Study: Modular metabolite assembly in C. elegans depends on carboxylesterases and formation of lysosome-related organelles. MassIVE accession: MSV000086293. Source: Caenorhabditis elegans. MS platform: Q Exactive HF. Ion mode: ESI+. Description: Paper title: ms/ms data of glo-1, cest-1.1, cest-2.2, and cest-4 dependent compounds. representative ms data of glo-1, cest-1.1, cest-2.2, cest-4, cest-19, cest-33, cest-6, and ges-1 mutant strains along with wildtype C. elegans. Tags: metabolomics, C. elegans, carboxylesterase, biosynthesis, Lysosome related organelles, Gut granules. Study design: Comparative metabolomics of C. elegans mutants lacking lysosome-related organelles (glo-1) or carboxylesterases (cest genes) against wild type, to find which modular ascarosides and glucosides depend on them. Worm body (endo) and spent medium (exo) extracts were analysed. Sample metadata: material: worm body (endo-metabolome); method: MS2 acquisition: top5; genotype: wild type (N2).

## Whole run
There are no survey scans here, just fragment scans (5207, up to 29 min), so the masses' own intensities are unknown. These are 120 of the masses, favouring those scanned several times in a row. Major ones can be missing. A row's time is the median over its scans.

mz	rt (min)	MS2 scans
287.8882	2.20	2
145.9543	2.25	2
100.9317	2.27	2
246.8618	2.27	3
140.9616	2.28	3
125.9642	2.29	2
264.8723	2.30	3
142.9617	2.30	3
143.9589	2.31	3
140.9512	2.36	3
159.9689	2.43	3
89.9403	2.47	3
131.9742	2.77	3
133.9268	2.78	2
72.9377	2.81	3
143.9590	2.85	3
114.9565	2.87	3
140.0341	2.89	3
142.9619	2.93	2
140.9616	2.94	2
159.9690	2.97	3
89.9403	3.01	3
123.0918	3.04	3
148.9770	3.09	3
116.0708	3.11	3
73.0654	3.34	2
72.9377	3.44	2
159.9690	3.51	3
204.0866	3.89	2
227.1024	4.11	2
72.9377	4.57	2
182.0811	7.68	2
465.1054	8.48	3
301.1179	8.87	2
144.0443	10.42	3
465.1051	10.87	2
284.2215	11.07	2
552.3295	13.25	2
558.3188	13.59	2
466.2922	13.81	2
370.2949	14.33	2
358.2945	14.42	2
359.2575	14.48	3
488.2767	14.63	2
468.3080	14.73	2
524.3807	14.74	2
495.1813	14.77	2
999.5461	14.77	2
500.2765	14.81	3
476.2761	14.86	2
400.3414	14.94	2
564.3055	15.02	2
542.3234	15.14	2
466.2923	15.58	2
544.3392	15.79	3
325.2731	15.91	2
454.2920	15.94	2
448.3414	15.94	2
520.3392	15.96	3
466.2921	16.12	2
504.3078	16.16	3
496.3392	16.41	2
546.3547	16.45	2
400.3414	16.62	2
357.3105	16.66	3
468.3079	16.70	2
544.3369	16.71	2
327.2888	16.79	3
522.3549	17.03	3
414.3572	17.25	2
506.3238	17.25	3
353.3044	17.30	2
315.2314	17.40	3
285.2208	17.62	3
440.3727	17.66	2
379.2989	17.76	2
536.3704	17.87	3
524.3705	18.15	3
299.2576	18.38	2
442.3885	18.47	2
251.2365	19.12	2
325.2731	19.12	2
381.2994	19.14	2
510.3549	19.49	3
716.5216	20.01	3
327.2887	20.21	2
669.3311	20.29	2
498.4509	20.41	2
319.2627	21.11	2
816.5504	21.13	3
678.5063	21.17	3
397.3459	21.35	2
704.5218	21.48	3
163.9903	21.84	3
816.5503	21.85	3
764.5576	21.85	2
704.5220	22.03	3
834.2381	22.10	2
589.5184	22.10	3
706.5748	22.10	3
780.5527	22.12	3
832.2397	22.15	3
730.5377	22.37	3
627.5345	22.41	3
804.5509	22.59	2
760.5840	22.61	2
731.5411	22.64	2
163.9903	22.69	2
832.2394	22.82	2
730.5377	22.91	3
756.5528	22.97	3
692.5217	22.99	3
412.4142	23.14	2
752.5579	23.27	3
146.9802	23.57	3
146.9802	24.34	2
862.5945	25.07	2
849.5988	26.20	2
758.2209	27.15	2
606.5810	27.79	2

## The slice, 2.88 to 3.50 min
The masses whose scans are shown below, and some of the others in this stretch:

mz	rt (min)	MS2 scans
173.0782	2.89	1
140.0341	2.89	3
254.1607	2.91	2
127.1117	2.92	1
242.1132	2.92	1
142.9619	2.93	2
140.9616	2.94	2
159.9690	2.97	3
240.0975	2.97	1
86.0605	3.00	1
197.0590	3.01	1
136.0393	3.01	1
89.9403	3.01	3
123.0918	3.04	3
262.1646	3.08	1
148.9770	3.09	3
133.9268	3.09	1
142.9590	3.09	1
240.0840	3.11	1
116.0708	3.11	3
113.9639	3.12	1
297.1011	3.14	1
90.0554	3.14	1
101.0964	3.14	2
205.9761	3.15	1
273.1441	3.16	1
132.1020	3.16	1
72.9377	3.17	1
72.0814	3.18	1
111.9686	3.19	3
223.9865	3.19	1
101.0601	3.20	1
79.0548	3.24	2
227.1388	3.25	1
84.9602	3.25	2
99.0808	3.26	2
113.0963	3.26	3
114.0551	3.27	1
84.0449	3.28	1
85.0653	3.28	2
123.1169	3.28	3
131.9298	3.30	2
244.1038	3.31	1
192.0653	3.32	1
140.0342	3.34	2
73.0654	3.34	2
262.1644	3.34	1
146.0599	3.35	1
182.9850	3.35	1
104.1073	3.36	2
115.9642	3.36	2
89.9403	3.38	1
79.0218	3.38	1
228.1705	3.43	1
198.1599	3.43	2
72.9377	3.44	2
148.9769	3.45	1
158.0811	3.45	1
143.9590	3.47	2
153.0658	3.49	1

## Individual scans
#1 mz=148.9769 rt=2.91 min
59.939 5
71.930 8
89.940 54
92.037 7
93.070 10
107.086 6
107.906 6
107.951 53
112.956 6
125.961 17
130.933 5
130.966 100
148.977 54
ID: Probably not a sample metabolite as such: iron adduct ion, FeC2H7NO3+. Confidence 0.97.

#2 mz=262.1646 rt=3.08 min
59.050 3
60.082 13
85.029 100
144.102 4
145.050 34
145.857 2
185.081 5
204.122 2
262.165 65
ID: Level 3: CAR 5:0;O | C12H23NO5 | [M+H]+.
Peak assignments: 60.082 = C3H10N+; 85.029 = C4H5O2+; 144.102 = C7H14NO2+; 145.050 = C6H9O4+; 185.081 = C9H13O4+; 262.165 = precursor

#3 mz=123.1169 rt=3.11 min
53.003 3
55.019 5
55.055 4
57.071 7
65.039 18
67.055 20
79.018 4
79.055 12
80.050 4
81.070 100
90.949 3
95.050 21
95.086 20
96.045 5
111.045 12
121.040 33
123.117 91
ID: The ion is C9H15+. Confidence 1.00.
Peak assignments: 57.071 = C4H9+ loss of C5H6; 65.039 = C5H5+ loss of C4H10; 67.055 = C5H7+ loss of C4H8; 79.055 = C6H7+ loss of C3H8; 81.070 = C6H9+ loss of C3H6; 95.086 = C7H11+ loss of C2H4; 123.117 = precursor

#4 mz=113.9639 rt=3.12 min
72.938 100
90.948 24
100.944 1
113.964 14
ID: Likely inorganic or metal-containing ion. Confidence 0.80.

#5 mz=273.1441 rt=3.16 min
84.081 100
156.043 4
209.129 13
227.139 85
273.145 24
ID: Ion C12H21N2O5+, likely [M+H]+ of C12H20N2O5; structure open. Confidence 0.88.
Peak assignments: 84.081 = C5H10N+; 209.129 = C11H17N2O2+ loss of CH2O2 + H2O; 227.139 = C11H19N2O3+ loss of CH2O2; 273.145 = precursor

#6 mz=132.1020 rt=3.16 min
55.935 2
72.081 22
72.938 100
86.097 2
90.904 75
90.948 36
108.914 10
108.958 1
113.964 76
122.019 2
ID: Ion formula probably C6H14NO2+. The call may need more than this one scan. Some main peaks are unassigned, so the spectrum may be mixed.

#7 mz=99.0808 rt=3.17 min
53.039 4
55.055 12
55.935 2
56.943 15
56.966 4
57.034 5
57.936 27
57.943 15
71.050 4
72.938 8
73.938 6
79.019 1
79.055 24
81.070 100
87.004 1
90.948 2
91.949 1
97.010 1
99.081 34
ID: Ion formula probably C6H11O+. Confidence 0.87.
Structure candidates for C6H10O [M+H]+, most likely first: 4-hexen-3-one, CC=CC(=O)CC: 0.15; Cyclohexanone, O=C1CCCCC1: 0.04; 3-methylcyclopentanone, CC1CCC(=O)C1: 0.03; not listed: 0.78
Peak assignments: 55.055 = C4H7+ loss of C2H4O; 57.034 = C3H5O+ loss of C3H6; 71.050 = C4H7O+ loss of C2H4; 81.070 = C6H9+ loss of H2O; 99.081 = precursor

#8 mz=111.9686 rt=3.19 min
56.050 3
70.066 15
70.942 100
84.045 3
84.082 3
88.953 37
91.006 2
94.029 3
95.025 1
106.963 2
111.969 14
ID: Likely inorganic or metal-containing ion. Confidence 0.80.

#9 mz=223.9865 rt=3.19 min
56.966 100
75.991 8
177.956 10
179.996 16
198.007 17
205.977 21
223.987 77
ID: Likely inorganic or metal-containing ion. Confidence 0.65.

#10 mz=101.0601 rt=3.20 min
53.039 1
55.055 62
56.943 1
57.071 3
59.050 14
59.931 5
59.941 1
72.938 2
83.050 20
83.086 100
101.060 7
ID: Ion C5H9O2+, likely [M+H]+ of C5H8O2; structure open.

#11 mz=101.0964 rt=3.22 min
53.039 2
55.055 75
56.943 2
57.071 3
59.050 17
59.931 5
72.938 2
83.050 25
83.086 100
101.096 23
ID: Ion C6H13O+, likely [M+H]+ of C6H12O; structure open. Confidence 0.73.
Peak assignments: 55.055 = C4H7+ loss of C2H6O; 59.050 = C3H7O+ loss of C3H6; 83.086 = C6H11+ loss of H2O; 101.096 = precursor

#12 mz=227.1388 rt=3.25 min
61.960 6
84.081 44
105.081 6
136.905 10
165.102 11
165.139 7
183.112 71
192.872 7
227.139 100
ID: Ion formula probably C11H19N2O3+. Another ion of the same compound would help confirm this. Confidence 0.71.
Peak assignments: 84.081 = C5H10N+; 165.139 = C10H17N2+ loss of CH2O3; 183.112 = C9H15N2O2+ loss of C2H4O; 227.139 = precursor

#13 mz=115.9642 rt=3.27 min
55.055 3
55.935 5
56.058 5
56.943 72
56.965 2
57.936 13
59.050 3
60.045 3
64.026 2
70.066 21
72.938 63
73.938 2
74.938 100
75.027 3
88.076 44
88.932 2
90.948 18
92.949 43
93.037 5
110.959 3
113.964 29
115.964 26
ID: Likely inorganic or metal-containing ion. Confidence 0.80.

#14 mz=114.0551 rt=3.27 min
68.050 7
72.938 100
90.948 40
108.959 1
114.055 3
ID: Ion formula probably C5H8NO2+. Some main peaks are unassigned, so the spectrum may be mixed.

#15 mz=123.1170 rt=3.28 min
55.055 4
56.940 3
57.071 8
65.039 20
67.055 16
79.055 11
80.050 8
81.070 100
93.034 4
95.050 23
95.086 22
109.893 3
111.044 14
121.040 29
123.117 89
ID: The ion is C9H15+. Confidence 1.00.
Peak assignments: 57.071 = C4H9+ loss of C5H6; 65.039 = C5H5+ loss of C4H10; 67.055 = C5H7+ loss of C4H8; 79.055 = C6H7+ loss of C3H8; 81.070 = C6H9+ loss of C3H6; 95.086 = C7H11+ loss of C2H4; 123.117 = precursor

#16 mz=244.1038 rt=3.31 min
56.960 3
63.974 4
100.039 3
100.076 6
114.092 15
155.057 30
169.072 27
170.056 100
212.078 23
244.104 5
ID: Losses from the precursor: CH4O to 212.078, C2H5NO2 to 169.072. No formula scored well. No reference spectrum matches.

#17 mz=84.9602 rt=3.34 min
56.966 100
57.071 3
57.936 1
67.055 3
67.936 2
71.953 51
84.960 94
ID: Likely inorganic or metal-containing ion. This scan alone may not settle the call. Confidence 0.78.

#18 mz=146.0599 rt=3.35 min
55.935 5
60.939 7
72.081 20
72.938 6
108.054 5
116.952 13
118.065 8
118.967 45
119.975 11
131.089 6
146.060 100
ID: Ion formula probably C9H8NO+.

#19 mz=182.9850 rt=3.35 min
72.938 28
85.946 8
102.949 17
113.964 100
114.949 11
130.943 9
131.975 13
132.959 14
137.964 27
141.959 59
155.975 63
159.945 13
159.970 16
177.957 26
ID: Likely inorganic or metal-containing ion. Confidence 0.80.

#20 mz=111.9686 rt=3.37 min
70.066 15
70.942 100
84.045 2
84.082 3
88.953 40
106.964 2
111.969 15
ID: Likely inorganic or metal-containing ion. Confidence 0.80.

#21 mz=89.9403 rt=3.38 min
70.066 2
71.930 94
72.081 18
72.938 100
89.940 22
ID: Likely inorganic or metal-containing ion. Confidence 0.80.

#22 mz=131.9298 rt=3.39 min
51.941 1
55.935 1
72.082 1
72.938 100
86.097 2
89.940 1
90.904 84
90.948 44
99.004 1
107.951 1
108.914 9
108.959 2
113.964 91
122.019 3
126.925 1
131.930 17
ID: Likely inorganic or metal-containing ion. Confidence 0.80.

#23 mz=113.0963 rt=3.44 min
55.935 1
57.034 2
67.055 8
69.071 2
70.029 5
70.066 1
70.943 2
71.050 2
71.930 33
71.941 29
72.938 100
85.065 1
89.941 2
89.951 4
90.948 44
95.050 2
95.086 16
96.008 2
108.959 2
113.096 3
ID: Ion formula probably C7H13O+. Some main peaks are unassigned, so the spectrum may be mixed.

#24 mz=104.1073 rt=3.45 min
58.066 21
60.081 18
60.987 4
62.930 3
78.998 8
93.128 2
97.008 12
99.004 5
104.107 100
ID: Tentatively Choline, C[N+](C)(C)CCO (C5H14NO, [M]+). Confidence 0.68.
Structure candidates for C5H14NO [M]+, most likely first: Choline, C[N+](C)(C)CCO: 0.68; not listed: 0.32
Peak assignments: 58.066 = C3H8N+ loss of C2H6O; 60.081 = C3H10N+ loss of C2H4O; 104.107 = precursor

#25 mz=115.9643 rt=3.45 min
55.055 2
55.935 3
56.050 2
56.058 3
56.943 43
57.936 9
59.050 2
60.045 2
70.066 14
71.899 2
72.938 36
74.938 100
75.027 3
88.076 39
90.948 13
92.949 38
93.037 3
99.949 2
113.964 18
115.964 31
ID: Likely inorganic or metal-containing ion. Confidence 0.80.

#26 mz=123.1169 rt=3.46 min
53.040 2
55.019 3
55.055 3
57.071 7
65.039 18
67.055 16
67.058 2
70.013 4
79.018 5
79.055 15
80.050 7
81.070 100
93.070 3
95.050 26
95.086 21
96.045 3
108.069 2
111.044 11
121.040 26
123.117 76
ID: The ion is C9H15+. Confidence 1.00.
Peak assignments: 57.071 = C4H9+ loss of C5H6; 65.039 = C5H5+ loss of C4H10; 67.055 = C5H7+ loss of C4H8; 79.055 = C6H7+ loss of C3H8; 81.070 = C6H9+ loss of C3H6; 95.086 = C7H11+ loss of C2H4; 123.117 = precursor

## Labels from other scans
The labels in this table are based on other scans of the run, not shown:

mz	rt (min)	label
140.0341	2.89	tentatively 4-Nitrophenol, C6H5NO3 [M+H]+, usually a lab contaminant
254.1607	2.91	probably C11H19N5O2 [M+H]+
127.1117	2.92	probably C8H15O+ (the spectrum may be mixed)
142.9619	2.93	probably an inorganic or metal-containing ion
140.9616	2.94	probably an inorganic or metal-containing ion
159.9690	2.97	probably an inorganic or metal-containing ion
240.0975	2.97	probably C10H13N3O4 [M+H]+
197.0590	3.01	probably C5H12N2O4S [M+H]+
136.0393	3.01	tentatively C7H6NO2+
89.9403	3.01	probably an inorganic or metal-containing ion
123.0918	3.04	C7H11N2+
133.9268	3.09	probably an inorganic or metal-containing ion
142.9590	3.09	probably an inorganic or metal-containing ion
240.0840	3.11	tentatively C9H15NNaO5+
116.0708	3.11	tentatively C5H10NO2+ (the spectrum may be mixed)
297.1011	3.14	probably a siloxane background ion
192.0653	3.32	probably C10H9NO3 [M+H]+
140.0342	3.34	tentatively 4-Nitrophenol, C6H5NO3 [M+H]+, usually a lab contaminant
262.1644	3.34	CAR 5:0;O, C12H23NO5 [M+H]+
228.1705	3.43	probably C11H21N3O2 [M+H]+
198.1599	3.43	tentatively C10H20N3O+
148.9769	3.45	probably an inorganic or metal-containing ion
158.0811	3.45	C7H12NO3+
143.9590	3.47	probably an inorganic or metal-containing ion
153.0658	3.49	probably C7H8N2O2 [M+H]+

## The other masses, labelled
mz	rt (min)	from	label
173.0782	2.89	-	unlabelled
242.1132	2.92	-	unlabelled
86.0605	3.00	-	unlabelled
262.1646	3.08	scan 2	CAR 5:0;O, C12H23NO5 [M+H]+
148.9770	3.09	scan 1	probably an iron adduct ion
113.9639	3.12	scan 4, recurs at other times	probably an inorganic or metal-containing ion (perhaps background, or a peak's tail)
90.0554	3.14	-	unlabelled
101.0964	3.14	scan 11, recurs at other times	probably C6H12O [M+H]+ (perhaps background, or a peak's tail)
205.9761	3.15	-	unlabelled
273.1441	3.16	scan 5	probably C12H20N2O5 [M+H]+
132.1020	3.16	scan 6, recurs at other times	tentatively C6H14NO2+ (the spectrum may be mixed) (perhaps background, or a peak's tail)
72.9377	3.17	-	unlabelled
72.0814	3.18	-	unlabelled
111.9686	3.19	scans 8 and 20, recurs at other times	probably an inorganic or metal-containing ion (perhaps background, or a peak's tail)
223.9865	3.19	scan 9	probably an inorganic or metal-containing ion
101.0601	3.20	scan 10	probably C5H8O2 [M+H]+
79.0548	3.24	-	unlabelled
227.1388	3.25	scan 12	tentatively C11H19N2O3+
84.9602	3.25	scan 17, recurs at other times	probably an inorganic or metal-containing ion (perhaps background, or a peak's tail)
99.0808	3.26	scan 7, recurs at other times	tentatively C6H11O+ (perhaps background, or a peak's tail)
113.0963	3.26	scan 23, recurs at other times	tentatively C7H13O+ (the spectrum may be mixed) (perhaps background, or a peak's tail)
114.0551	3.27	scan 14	tentatively C5H8NO2+ (the spectrum may be mixed)
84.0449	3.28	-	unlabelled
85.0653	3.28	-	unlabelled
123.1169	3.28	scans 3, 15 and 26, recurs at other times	C9H15+ (perhaps background, or a peak's tail)
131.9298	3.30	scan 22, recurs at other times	probably an inorganic or metal-containing ion (perhaps background, or a peak's tail)
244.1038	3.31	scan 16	unlabelled
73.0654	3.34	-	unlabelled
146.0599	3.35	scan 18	tentatively C9H8NO+
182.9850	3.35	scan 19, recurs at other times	probably an inorganic or metal-containing ion (perhaps background, or a peak's tail)
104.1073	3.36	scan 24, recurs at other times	tentatively Choline, C5H14NO [M]+ (perhaps background, or a peak's tail)
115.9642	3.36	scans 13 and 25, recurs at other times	probably an inorganic or metal-containing ion (perhaps background, or a peak's tail)
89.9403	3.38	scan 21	probably an inorganic or metal-containing ion
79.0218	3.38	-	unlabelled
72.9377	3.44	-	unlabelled